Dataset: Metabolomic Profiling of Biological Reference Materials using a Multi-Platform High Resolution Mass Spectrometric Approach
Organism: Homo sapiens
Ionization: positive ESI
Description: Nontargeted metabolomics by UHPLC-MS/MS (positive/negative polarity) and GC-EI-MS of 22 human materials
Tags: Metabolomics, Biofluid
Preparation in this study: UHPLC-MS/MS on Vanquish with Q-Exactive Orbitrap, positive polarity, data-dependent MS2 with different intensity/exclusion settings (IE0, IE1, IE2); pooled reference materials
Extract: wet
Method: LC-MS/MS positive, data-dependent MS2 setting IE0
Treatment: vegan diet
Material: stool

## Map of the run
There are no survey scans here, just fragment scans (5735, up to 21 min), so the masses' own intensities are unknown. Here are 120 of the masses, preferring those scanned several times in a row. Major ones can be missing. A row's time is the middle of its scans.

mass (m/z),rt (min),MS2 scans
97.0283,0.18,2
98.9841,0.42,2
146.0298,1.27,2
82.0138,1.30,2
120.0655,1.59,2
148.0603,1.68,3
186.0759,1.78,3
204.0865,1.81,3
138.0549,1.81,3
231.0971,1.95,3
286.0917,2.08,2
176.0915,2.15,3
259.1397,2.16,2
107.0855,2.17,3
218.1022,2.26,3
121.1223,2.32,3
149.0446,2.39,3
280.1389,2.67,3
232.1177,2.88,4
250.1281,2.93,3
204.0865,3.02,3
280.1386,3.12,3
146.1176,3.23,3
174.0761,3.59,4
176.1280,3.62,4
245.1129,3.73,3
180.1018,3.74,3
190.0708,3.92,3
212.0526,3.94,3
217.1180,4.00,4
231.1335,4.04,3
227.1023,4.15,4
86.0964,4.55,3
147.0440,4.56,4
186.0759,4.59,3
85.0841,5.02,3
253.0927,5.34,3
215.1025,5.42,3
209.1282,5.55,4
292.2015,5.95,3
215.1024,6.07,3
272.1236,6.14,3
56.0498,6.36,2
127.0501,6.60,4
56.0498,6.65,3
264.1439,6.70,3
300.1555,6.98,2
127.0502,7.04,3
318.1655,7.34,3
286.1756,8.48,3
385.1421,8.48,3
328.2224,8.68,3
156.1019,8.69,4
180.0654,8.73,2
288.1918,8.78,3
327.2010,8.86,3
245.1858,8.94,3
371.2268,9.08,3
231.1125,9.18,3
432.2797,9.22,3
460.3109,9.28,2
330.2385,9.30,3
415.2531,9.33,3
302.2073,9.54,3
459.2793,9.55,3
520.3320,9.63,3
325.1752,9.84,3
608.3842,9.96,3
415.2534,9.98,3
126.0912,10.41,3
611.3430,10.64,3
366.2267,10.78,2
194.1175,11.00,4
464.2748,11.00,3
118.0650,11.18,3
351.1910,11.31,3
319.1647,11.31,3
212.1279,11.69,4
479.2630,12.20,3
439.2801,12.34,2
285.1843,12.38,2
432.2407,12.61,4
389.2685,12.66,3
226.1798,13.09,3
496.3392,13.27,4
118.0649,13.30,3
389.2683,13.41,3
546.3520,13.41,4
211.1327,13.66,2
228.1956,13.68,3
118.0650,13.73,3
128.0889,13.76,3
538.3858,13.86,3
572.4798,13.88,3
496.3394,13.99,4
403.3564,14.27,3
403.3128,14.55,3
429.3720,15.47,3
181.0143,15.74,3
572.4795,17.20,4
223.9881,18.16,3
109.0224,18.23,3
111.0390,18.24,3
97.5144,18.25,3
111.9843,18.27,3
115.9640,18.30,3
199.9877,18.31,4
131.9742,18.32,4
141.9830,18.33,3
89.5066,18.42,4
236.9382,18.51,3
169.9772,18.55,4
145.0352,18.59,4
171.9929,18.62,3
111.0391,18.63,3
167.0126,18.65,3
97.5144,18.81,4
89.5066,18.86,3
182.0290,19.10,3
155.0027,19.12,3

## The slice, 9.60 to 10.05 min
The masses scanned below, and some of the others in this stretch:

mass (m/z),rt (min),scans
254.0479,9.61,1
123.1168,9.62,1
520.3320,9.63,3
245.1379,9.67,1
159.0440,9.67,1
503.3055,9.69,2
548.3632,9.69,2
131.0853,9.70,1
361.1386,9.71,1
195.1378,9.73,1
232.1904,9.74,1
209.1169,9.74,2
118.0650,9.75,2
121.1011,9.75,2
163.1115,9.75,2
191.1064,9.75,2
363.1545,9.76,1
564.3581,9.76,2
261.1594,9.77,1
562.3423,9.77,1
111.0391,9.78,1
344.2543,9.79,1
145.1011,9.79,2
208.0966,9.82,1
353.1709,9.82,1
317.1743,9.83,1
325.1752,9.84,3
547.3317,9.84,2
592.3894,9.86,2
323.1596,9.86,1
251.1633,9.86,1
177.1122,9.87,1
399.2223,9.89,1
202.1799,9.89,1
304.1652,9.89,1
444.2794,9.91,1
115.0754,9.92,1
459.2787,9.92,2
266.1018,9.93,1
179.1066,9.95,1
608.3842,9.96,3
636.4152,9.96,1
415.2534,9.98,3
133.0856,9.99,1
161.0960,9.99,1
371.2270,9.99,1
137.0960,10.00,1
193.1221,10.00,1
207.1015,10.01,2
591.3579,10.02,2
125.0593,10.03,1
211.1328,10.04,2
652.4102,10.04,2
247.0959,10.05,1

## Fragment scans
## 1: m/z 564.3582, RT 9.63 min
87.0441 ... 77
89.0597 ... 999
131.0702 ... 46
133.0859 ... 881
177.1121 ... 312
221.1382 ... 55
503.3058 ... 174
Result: Level 3: C24H50O13 | [M+NH4]+ | dodecaethylene glycol or isomer | C(COCCOCCOCCOCCOCCO)OCCOCCOCCOCCOCCOCCO. Belongs to Organic oxygen compounds / Organooxygen compounds.

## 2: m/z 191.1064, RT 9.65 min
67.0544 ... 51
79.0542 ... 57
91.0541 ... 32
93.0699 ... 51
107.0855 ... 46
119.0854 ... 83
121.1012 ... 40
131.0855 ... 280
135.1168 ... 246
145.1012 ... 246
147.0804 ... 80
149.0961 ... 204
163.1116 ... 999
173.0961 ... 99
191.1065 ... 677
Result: Composition C12H15O2+; not identified further. May be an in-source fragment.

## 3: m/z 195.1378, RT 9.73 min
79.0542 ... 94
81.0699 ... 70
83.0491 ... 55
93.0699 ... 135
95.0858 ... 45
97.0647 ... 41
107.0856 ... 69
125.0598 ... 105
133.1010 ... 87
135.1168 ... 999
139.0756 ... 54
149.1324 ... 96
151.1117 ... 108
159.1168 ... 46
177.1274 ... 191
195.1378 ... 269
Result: Composition C12H19O2+; not identified further.

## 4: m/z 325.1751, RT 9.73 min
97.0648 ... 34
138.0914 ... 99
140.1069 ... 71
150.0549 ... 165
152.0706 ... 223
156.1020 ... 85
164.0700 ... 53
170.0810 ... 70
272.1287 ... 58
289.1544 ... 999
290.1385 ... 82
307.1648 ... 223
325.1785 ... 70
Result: Ion C16H25N2O5+, likely [M+H]+ of C16H24N2O5; structure open.

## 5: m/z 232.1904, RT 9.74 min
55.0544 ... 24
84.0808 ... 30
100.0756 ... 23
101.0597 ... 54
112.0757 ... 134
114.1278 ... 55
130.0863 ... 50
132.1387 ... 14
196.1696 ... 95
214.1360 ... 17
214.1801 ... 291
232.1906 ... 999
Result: Ion C12H26NO3+, likely [M+H]+ of C12H25NO3; structure open.

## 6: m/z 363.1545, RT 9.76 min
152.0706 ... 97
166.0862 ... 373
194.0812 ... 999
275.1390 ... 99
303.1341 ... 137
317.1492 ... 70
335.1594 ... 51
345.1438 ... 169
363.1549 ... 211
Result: Tentative composition C18H23N2O6+.

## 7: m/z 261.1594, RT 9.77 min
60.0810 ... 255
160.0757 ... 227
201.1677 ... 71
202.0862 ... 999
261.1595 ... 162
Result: Composition C15H21N2O2+; not identified further.
Possible structures for C15H21N2O2 [M]+ (probability): 2-(4-acetyloxy-1H-indol-3-yl)ethyl-trimethylazanium, CC(=O)Oc1cccc2[nH]cc(CC[N+](C)(C)C)c12 (0.21) | COC(=O)C(Cc1c[nH]c2ccccc12)[N+](C)(C)C (0.11) | other (0.68)

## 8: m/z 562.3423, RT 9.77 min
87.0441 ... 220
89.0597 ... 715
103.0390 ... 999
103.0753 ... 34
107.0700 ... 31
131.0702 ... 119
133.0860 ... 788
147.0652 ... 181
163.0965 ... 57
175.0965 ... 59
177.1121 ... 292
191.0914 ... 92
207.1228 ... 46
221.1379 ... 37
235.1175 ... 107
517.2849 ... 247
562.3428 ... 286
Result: Ion C24H52NO13+, likely [M+NH4]+ of C24H48O13; structure open. Class: Carboxylic acids and derivatives.
Possible structures for C24H48O13 [M+NH4]+ (probability): CCOC(=O)COCCOCCOCCOCCOCCOCCOCCOCCOCCOCCO (in silico) (0.19) | COC(=O)CCOCCOCCOCCOCCOCCOCCOCCOCCOCCOCCO (0.03) | other (0.78)

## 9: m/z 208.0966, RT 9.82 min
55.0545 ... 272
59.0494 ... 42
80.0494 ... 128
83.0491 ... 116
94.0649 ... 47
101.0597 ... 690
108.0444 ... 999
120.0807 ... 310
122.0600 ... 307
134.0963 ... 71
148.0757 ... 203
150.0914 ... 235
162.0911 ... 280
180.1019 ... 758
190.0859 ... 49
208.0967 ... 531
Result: Composition C11H14NO3+; not identified further.
Possible structures (probability): 5-[2-formyl-5-(hydroxymethyl)pyrrol-1-yl]pentanoic acid, O=Cc1ccc(CO)n1CCCCC(=O)O as [M+H-H2O]+ (in silico) (0.06) | CC(C)C1C(=O)OCc2ccc(C=O)n21 as [M+H]+ (0.06) | CC(CC(=O)O)Cn1c(C=O)ccc1CO as [M+H-H2O]+ (in silico) (0.03) | other (0.85)

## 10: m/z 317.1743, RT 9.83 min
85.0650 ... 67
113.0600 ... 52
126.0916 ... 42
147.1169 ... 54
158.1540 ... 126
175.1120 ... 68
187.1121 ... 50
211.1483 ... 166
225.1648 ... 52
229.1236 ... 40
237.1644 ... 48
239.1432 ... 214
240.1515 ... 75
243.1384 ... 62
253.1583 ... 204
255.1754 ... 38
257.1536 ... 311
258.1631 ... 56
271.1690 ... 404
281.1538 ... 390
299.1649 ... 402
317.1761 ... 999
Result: Composition C19H25O4+; not identified further.

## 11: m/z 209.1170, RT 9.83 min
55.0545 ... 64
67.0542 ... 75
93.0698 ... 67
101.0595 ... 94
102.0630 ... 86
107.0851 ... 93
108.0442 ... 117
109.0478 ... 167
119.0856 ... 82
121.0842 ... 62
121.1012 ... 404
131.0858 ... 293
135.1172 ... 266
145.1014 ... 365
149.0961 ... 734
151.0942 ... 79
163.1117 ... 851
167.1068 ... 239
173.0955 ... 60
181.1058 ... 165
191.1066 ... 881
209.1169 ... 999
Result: Composition C12H17O3+; not identified further.

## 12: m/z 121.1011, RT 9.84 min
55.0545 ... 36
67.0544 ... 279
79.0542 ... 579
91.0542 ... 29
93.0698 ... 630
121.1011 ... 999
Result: Composition C9H13+; not identified further.

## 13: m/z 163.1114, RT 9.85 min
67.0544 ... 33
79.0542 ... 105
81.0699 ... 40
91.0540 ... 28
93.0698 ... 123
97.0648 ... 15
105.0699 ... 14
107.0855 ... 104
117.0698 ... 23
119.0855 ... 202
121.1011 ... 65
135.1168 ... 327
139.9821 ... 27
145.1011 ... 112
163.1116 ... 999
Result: Composition C11H15O+; not identified further.

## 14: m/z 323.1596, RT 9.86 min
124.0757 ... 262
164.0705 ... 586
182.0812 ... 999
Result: Tentative composition C16H23N2O5+.

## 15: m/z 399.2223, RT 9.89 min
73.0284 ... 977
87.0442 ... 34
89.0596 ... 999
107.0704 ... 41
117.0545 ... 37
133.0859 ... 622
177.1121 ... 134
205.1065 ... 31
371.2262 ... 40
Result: Ion C17H35O10+, likely [M+H]+ of C17H34O10; structure open.
Possible structures for C17H34O10 [M+H]+ (probability): O=COCCOCCOCCOCCOCCOCCOCCOCCO (in silico) (0.17) | O=C(O)CCOCCOCCOCCOCCOCCOCCOCCO (0.15) | other (0.68)

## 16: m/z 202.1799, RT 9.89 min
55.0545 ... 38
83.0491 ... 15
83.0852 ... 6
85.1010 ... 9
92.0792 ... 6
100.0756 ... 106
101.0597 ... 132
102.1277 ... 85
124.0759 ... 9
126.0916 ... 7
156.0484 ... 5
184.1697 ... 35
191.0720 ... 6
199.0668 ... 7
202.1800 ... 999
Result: Ion C11H24NO2+, likely [M+H]+ of C11H23NO2; structure open. Class: Fatty Acyls.
Possible structures for C11H23NO2 [M+H]+ (probability): N-hexyl-5-hydroxypentanamide, CCCCCCNC(=O)CCCCO (0.30) | 5-(hexylamino)pentanoic acid, CCCCCCNCCCCC(=O)O (0.04) | N-hexyl-4-hydroxypentanamide, CCCCCCNC(=O)CCC(C)O (0.04) | other (0.62)

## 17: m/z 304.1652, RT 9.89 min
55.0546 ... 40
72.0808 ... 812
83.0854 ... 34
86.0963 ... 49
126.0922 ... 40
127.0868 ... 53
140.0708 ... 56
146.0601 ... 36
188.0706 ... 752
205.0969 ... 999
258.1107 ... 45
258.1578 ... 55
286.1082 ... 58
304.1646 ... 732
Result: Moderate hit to Val-trp, c1[nH]c2ccccc2c1CC(NC(=O)C(N)C(C)C)C(=O)O; C16H21N3O3 as [M+H]+. The formula is firmer than the structure. Class: Carboxylic acids and derivatives.

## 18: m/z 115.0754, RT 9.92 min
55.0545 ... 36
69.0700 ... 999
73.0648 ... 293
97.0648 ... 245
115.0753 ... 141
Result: Ion C6H11O2+, likely [M+H]+ of C6H10O2; structure open. Class: Lactones.

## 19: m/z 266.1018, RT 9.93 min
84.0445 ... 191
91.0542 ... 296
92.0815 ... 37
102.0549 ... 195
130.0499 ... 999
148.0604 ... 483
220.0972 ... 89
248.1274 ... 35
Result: N-Phenylacetylglutamic acid, C13H15NO5, [M+H]+, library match (level 2). SMILES O=C(O)CCC(NC(=O)Cc1ccccc1)C(=O)O. Belongs to Organic acids and derivatives > Carboxylic acids and derivatives.

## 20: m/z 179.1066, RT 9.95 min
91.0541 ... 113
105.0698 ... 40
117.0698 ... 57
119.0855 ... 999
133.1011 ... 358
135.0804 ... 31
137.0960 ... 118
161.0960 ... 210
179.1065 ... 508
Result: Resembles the [M+H-H2O]+ spectrum of 3-hydroxy-4,6-nonadienoic acid (CCC=CC=CC(O)CC(=O)O, m/z 153.0910); the precursor differs by +C2H2. Ion formula C11H15O2+. Suggests C2H2 more (two carbons and a double bond). Treat the relationship as a lead only.

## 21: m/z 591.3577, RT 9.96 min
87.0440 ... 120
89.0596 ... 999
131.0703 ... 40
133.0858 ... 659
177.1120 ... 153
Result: Putatively HO-PEG13-OH (C26H54O14, [M+H]+): O(CCOCCOCCOCCOCCOCCO)CCOCCOCCOCCOCCOCCOCCO

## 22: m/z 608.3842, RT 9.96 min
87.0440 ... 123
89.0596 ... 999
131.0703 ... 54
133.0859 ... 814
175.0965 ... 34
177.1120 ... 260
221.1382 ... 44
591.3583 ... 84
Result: Elutes with scan 21, and the two masses fit one molecule, C26H54O14, as [M+H]+ there and [M+NH4]+ here. [M+NH4]+ of C26H54O14. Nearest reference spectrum HO-PEG13-OH, OCCOCCOCCOCCOCCOCCOCCOCCOCCOCCOCCOCCOCCO; the fit is partial, so an isomer is as likely.

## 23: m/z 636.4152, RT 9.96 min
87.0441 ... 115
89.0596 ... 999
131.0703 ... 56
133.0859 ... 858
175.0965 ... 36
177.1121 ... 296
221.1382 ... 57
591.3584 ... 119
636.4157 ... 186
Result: Ion C28H62NO14+, likely [M+NH4]+ of C28H58O14; structure open. Class: Organooxygen compounds.
Possible structures for C28H58O14 [M+NH4]+ (probability): CCOCCOCCOCCOCCOCCOCCOCCOCCOCCOCCOCCOCCOCCO (0.19) | OCCOCCOCCOCCOCCOCCOCCCCOCCOCCOCCOCCOCCOCCO (in silico) (0.13) | other (0.68)

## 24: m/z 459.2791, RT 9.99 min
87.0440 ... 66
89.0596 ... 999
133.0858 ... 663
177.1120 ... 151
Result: C20H42O11, seen as [M+H]+; assigned to decaethylene glycol, OCCOCCOCCOCCOCCOCCOCCOCCOCCOCCO. Class: Organooxygen compounds.
Possible structures for C20H42O11 [M+H]+ (probability): decaethylene glycol, OCCOCCOCCOCCOCCOCCOCCOCCOCCOCCO (0.92) | other (0.08)

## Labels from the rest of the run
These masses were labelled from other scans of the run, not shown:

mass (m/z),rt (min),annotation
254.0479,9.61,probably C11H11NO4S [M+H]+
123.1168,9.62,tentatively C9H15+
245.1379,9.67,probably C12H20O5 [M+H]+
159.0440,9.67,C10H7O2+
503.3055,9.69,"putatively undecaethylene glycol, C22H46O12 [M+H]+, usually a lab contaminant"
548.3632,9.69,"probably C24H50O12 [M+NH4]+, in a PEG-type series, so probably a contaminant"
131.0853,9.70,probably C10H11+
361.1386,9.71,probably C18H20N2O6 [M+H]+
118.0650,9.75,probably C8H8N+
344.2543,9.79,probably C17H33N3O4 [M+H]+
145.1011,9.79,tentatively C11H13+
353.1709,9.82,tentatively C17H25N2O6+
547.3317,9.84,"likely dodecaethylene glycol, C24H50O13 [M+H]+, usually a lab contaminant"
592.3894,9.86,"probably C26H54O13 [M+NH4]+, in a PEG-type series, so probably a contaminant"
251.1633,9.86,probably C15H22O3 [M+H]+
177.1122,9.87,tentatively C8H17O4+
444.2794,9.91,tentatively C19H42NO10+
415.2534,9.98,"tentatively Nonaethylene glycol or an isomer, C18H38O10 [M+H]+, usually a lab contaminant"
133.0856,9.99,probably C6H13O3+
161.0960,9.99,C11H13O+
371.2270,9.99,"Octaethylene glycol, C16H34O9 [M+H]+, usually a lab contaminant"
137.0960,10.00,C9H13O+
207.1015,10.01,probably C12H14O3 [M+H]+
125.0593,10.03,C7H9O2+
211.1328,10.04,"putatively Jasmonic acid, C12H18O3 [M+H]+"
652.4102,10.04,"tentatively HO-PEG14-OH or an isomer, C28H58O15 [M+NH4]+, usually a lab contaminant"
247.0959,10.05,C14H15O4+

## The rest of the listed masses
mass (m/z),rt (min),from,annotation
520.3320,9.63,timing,"probably [M+NH4]+ of the molecule that gives 503.3055 (putatively undecaethylene glycol), usually a lab contaminant"
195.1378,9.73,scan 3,C12H19O2+
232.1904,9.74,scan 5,probably C12H25NO3 [M+H]+
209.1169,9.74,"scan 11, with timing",probably [M+H-2H2O]+ of the molecule that gives 245.1379 (C12H20O5)
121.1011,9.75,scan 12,C9H13+
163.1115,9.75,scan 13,C11H15O+
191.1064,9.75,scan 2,C12H15O2+
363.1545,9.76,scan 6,tentatively C18H23N2O6+
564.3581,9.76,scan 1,"tentatively dodecaethylene glycol or an isomer, C24H50O13 [M+NH4]+, usually a lab contaminant"
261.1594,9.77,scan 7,C15H21N2O2+
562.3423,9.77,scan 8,probably C24H48O13 [M+NH4]+
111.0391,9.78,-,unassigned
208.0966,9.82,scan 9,C11H14NO3+
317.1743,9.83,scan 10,C19H25O4+
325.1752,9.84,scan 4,probably C16H24N2O5 [M+H]+
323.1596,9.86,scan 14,tentatively C16H23N2O5+
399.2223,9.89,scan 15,probably C17H34O10 [M+H]+
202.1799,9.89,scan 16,probably C11H23NO2 [M+H]+
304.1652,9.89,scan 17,"tentatively Val-trp or an isomer, C16H21N3O3 [M+H]+"
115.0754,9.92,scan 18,probably C6H10O2 [M+H]+
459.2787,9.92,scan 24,"decaethylene glycol, C20H42O11 [M+H]+, usually a lab contaminant"
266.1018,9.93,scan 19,"putatively N-Phenylacetylglutamic acid, C13H15NO5 [M+H]+"
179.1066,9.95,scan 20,C11H15O2+
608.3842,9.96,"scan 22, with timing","probably [M+NH4]+ of the molecule that gives 591.3579 (putatively HO-PEG13-OH), usually a lab contaminant"
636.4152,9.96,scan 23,probably C28H58O14 [M+NH4]+
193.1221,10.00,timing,probably [M+H-H2O]+ of the molecule that gives 211.1328 (putatively Jasmonic acid)
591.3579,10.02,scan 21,"putatively HO-PEG13-OH, C26H54O14 [M+H]+, usually a lab contaminant"

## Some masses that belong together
- At 9.67 min, 2 masses probably come from one molecule, C12H20O5: 245.1379 [M+H]+ and 209.1169 [M+H-2H2O]+.
- At 9.69 min, 2 masses probably come from one molecule, putatively undecaethylene glycol (C22H46O12), usually a lab contaminant: 503.3055 [M+H]+ and 520.3320 [M+NH4]+.
- At 10.02 min, 2 masses probably come from one molecule, putatively HO-PEG13-OH (C26H54O14), usually a lab contaminant: 591.3579 [M+H]+ and 608.3842 [M+NH4]+.
- At 10.04 min, 2 masses probably come from one molecule, putatively Jasmonic acid (C12H18O3): 211.1328 [M+H]+ and 193.1221 [M+H-H2O]+.